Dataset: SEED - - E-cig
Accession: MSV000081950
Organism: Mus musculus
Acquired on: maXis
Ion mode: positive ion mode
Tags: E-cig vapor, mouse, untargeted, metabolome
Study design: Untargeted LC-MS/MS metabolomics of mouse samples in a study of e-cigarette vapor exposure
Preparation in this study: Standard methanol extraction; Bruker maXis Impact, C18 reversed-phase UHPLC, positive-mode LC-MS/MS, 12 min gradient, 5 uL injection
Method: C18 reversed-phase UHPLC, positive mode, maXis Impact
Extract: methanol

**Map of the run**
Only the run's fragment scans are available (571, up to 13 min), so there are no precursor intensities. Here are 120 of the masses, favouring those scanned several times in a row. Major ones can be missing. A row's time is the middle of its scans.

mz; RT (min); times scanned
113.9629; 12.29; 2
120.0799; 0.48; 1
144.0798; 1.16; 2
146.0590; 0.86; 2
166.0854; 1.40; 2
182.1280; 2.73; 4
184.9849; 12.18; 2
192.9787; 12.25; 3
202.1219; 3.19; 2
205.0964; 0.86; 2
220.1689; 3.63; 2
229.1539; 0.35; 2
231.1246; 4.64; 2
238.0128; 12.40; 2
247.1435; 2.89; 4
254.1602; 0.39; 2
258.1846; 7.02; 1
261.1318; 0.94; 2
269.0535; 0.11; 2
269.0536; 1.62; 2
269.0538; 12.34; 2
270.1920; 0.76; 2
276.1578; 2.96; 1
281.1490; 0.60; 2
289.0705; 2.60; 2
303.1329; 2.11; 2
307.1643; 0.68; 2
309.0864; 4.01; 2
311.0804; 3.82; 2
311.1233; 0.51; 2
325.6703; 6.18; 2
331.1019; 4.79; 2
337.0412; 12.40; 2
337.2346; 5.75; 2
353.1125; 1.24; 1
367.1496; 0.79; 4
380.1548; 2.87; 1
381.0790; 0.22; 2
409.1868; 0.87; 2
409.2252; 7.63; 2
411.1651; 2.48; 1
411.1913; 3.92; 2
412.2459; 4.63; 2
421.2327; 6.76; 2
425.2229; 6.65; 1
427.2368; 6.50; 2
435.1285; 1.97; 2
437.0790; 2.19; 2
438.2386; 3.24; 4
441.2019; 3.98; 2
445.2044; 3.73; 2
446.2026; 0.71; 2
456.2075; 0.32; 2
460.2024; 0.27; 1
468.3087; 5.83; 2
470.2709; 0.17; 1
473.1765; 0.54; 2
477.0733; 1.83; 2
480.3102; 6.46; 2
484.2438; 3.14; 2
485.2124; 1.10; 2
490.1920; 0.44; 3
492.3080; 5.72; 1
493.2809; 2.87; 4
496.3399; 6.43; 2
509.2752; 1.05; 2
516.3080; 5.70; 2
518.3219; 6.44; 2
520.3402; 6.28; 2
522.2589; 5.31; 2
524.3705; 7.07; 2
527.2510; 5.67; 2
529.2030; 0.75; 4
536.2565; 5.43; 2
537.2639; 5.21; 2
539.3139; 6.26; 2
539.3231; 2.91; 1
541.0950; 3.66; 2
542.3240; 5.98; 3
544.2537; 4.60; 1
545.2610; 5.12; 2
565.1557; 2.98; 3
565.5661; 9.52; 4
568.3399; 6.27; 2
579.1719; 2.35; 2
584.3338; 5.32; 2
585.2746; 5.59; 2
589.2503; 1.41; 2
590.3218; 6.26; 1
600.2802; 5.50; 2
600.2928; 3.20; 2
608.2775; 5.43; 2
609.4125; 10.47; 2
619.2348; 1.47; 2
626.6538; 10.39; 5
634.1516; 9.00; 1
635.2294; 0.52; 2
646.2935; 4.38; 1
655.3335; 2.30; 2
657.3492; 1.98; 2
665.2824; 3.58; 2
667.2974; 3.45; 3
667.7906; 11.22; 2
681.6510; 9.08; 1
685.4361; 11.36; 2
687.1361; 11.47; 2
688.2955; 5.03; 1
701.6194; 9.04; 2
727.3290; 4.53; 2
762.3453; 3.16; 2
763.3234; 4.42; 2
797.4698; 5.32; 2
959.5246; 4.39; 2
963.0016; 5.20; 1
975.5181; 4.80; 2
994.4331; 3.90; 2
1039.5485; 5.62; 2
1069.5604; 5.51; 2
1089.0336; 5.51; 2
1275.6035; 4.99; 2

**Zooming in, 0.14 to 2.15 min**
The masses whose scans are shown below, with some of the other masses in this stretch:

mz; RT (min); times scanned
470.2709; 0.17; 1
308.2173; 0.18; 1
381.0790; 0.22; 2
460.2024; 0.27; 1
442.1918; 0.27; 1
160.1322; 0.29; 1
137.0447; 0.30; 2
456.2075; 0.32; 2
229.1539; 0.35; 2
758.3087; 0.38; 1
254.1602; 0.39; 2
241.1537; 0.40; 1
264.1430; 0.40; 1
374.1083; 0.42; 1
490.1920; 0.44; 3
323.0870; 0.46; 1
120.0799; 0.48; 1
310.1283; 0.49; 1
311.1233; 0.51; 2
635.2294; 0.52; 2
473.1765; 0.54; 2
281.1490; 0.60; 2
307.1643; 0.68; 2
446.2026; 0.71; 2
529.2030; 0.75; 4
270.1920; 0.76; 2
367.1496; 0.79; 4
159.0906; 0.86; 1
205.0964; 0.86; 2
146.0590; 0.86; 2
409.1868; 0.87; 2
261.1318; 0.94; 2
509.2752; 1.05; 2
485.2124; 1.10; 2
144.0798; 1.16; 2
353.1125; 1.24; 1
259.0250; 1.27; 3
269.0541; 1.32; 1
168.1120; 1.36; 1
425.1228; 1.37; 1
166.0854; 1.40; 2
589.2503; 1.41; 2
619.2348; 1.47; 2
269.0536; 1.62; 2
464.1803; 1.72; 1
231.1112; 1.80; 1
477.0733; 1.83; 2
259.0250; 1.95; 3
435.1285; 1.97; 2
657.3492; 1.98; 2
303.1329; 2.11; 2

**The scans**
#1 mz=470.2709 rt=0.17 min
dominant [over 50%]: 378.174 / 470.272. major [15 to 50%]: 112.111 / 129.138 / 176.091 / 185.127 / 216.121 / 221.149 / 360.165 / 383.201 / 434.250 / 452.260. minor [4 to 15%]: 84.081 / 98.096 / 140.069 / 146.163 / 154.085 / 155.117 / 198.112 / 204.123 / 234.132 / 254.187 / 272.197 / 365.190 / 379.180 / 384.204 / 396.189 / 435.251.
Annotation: Mass differences fit H2O to 452.260, 2 H2O to 434.250, C12H20O10 to 146.163. [M+H]+ of C19H39N3O10; best candidate, uncertain: O=C(CNCCCCNCCCNCC(=O)C(O)C(O)C(O)CO)C(O)C(O)C(O)CO.
Possible structures for C19H39N3O10 [M+H]+ (probability): O=C(CNCCCCNCCCNCC(=O)C(O)C(O)C(O)CO)C(O)C(O)C(O)CO, p=0.51 | not listed, p=0.49

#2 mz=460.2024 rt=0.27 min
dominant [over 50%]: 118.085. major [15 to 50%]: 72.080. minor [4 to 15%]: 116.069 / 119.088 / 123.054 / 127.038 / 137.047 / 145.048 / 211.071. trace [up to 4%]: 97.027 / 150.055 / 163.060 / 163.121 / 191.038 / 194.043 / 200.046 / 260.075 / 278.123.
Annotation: Best ion formula, uncertain: C17H34NO13+. Another ion of the same compound would help confirm this.

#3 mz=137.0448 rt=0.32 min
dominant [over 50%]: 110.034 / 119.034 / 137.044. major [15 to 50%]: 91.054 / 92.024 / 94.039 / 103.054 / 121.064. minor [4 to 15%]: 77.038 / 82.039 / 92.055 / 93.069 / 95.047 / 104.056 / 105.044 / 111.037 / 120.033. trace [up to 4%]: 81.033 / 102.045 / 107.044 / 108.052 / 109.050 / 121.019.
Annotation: Mass differences fit H2O to 119.034, HCN to 110.034, HNCO to 94.039, CH3NO to 92.024. [M+H]+ of C5H4N4O, probably Hypoxanthine, Oc1ncnc2nc[nH]c12.
Possible structures for C5H4N4O [M+H]+ (probability): Hypoxanthine, Oc1ncnc2nc[nH]c12, p=0.82 | Allopurinol, Oc1ncnc2n[nH]cc12, p=0.05 | not listed, p=0.13

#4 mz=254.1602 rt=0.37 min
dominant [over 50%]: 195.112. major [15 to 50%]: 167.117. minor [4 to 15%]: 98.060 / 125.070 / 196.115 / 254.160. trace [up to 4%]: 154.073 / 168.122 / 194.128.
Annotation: Tentatively Verpacamide A, NC(N)=NCCCC1NC(=O)C2CCCN2C1=O or a related isomer (C11H19N5O2, [M+H]+).

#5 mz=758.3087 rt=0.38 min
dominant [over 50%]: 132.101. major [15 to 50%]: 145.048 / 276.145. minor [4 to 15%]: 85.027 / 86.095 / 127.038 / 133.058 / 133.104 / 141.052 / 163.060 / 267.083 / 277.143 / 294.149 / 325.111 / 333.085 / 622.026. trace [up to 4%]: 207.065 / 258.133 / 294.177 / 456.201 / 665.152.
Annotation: Low-mass fragments fit 86.095 C5H12N+. No formula scored well. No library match.

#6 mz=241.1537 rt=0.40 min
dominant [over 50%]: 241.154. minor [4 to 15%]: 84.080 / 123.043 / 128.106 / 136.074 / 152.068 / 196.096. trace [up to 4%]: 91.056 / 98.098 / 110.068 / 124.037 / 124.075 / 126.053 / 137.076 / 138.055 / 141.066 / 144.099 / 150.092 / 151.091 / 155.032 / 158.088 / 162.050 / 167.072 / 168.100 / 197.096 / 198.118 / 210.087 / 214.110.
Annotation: Mass differences fit C2H7N to 196.096. Best ion formula, uncertain: C12H21N2O3+. This spectrum alone may not be enough to confirm it.

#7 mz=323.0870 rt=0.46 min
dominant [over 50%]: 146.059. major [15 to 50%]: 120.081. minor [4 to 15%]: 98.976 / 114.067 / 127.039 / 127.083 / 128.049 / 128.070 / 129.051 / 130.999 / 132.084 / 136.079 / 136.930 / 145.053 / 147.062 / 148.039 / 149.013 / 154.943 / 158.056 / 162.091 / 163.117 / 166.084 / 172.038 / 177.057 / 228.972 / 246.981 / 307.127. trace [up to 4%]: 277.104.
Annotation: Low-mass fragments fit 128.049 C9H6N+, 120.081 C8H10N+. Often a marker: 120.081 (phenylalanine immonium); isomers are possible. No formula scored well. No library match.

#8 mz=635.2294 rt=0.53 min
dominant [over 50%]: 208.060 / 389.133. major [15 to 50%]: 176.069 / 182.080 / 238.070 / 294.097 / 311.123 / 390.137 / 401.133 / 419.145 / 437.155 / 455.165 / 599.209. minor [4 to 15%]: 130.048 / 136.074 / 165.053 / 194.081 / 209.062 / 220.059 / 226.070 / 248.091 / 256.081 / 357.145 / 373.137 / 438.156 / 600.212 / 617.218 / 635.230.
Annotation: Mass differences fit H2O to 617.218, 2 H2O to 599.209, C6H12O6 to 455.165, C12H20O10 to 311.123. No formula scored well. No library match.

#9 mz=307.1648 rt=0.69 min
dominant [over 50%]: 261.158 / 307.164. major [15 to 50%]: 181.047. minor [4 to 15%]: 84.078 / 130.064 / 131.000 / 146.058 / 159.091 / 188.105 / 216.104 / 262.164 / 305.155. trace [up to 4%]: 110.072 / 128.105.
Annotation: Mass differences fit CH2O2 to 261.158. Candidate ion formulas, none certain: C16H23N2O4+, score 0.89. If right, neutral C16H22N2O4, [M+H]+. Under C16H23N2O4+: assigned ions: 261.158 C15H21N2O2+, 188.105 C12H14NO+, 181.047 C9H9O4+, 159.091 C10H11N2+, 146.058 C9H8NO+, 130.064 C9H8N+. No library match.

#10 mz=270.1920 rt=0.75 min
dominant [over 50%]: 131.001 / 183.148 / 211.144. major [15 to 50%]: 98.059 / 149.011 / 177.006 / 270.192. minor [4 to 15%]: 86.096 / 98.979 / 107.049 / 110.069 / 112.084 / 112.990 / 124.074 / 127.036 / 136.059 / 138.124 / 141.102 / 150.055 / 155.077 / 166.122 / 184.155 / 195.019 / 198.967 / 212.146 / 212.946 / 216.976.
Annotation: The ion is C12H24N5O2+. This scan alone may not settle the call. Much of the strong signal is not assigned to this ion.

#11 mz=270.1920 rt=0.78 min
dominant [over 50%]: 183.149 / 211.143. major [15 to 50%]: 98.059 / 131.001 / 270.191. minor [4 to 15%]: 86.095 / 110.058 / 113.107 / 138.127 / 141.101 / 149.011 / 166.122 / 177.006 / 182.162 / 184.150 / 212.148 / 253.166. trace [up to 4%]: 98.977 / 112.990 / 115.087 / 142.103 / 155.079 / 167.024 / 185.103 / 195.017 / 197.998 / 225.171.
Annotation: Tentatively cyclo(L-Leu-Arg), CC(C)CC1NC(=O)C(CCCNC(=N)N)NC1=O or a related isomer (C12H23N5O2, [M+H]+).
Possible structures for C12H23N5O2 [M+H]+ (probability): cyclo(L-Leu-Arg), CC(C)CC1NC(=O)C(CCCNC(=N)N)NC1=O, p=0.44 | CCC(C)C1NC(=O)C(CCCNC(=N)N)NC1=O (in silico), p=0.07 | not listed, p=0.49

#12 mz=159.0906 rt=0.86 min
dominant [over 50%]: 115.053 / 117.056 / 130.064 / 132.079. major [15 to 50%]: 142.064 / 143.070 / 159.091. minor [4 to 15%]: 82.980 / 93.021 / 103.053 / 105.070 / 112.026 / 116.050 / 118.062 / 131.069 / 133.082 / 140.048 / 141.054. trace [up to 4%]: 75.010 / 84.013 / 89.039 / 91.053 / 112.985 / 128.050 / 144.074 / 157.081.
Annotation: Peaks explained: 142.064 C10H8N+, 132.079 C9H10N+, 130.064 C9H8N+, 115.053 C9H7+. The ion is C10H11N2+. Likely class: Indoles and derivatives.

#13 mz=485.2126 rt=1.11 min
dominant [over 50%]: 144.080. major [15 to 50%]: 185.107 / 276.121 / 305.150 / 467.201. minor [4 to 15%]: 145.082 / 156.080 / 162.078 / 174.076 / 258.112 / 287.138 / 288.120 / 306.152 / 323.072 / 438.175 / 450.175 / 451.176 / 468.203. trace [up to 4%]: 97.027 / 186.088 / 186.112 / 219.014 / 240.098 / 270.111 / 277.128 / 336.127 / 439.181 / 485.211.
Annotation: Mass differences fit H2O to 467.201, C6H12O6 to 305.150. Low-mass fragments fit 156.080 C11H10N+. No formula scored well. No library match.

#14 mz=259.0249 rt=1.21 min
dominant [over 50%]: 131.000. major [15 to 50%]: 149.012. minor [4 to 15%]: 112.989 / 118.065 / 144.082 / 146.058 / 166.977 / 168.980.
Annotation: Reads as metal adduct ion.

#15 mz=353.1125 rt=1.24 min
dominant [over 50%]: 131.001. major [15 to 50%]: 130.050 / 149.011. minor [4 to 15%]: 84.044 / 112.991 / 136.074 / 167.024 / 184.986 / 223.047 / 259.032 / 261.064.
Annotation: Candidate ion formulas, none certain: C11H21N4O7S+, score 0.17. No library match.

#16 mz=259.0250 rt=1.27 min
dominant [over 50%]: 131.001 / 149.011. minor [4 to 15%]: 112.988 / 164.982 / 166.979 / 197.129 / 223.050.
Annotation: Reads as metal adduct ion.

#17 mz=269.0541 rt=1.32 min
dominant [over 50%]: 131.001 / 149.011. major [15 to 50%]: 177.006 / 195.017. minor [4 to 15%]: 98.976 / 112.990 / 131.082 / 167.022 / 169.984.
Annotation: Reads as metal adduct ion.

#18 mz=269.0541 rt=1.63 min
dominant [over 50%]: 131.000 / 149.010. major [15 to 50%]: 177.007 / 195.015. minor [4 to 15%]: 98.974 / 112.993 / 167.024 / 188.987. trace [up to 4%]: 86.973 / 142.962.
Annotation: Reads as metal adduct ion.

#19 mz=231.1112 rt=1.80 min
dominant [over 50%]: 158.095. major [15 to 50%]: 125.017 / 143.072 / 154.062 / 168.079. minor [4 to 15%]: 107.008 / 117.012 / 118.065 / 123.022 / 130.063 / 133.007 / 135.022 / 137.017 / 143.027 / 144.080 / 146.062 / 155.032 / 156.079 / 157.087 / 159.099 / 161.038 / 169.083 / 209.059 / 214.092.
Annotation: Assigned ions: 168.079 C12H10N+, 158.095 C11H12N+, 130.063 C9H8N+, 118.065 C8H8N+. [M+H]+ of C13H14N2O2; best candidate, uncertain: Tetrahydroharman-3-carboxylic acid, CC1NC(C(=O)O)Cc2c1[nH]c1ccccc21.
Possible structures for C13H14N2O2 [M+H]+ (probability): Tetrahydroharman-3-carboxylic acid, CC1NC(C(=O)O)Cc2c1[nH]c1ccccc21, p=0.70 | CC1c2c([nH]c3ccccc23)CNC1C(=O)O, p=0.04 | not listed, p=0.26

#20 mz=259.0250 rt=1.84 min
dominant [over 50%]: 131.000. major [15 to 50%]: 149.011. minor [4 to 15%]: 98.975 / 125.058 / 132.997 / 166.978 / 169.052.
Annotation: Reads as metal adduct ion.

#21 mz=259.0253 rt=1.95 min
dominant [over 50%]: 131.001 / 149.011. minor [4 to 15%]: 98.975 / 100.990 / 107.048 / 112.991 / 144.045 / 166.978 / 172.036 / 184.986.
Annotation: Reads as metal adduct ion.

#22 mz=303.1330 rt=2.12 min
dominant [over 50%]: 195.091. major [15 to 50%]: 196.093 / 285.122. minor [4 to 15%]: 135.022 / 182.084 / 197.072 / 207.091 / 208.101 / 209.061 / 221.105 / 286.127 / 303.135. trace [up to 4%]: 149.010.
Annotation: Mass differences fit H2O to 285.122. Fragment formulas: 285.122 C16H17N2O3+, 207.091 C14H11N2+, 195.091 C13H11N2+. [M+H]+ of C16H18N2O4; best candidate, uncertain: Aspergillspin B, OCC(O)C(O)CC(O)c1nccc2c1[nH]c1ccccc12. Likely class: Harmala alkaloids.
Possible structures for C16H18N2O4 [M+H]+ (probability): Aspergillspin B, OCC(O)C(O)CC(O)c1nccc2c1[nH]c1ccccc12, p=0.61 | not listed, p=0.39

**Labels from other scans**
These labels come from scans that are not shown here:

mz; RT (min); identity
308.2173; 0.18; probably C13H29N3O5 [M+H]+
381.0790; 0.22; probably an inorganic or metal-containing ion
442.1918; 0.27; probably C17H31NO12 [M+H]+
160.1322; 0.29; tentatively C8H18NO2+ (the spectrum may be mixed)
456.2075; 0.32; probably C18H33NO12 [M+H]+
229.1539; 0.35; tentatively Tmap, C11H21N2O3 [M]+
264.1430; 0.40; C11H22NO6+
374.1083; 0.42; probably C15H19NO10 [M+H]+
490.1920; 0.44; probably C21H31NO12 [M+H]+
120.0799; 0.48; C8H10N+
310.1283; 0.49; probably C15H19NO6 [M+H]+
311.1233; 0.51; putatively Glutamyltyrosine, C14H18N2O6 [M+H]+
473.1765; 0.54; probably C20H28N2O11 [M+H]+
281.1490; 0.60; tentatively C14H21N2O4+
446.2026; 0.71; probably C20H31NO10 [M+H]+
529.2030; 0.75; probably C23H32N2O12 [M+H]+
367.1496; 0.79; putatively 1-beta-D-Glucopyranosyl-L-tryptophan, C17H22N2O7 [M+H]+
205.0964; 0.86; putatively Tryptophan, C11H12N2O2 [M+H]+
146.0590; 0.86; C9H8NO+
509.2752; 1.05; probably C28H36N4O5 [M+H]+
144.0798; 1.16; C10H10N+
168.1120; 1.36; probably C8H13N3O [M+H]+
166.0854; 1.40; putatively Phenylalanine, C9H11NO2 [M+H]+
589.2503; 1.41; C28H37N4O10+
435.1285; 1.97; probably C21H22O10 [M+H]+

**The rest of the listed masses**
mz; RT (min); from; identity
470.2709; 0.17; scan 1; tentatively O=C(CNCCCCNCCCNCC(=O)C(O)C(O)C(O)CO)C(O)C(O)C(O)CO, C19H39N3O10 [M+H]+
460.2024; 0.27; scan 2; tentatively C17H34NO13+
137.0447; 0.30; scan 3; likely Hypoxanthine, C5H4N4O [M+H]+
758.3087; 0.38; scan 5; unlabelled
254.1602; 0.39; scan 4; tentatively Verpacamide A or an isomer, C11H19N5O2 [M+H]+
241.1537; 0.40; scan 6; tentatively C12H21N2O3+
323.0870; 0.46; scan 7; unlabelled
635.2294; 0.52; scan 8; unlabelled
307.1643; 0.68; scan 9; unlabelled
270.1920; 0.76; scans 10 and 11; tentatively cyclo(L-Leu-Arg) or an isomer, C12H23N5O2 [M+H]+
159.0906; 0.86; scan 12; C10H11N2+
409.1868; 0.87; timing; probably [2M+H]+ of the molecule that gives 205.0964 (putatively Tryptophan)
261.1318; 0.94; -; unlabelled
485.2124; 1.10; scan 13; unlabelled
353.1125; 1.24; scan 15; unlabelled
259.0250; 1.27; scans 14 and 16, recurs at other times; probably a metal adduct ion (perhaps background, or a peak's tail)
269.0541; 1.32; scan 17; probably a metal adduct ion
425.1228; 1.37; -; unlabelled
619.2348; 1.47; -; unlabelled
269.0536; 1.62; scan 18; probably a metal adduct ion
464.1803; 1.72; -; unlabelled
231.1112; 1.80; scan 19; tentatively Tetrahydroharman-3-carboxylic acid, C13H14N2O2 [M+H]+
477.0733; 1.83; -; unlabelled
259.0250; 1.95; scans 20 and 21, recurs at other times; probably a metal adduct ion (perhaps background, or a peak's tail)
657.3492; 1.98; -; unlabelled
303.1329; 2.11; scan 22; tentatively Aspergillspin B, C16H18N2O4 [M+H]+

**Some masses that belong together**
- At 0.86 min, 2 masses probably come from one molecule, putatively Tryptophan (C11H12N2O2): 205.0964 [M+H]+ and 409.1868 [2M+H]+.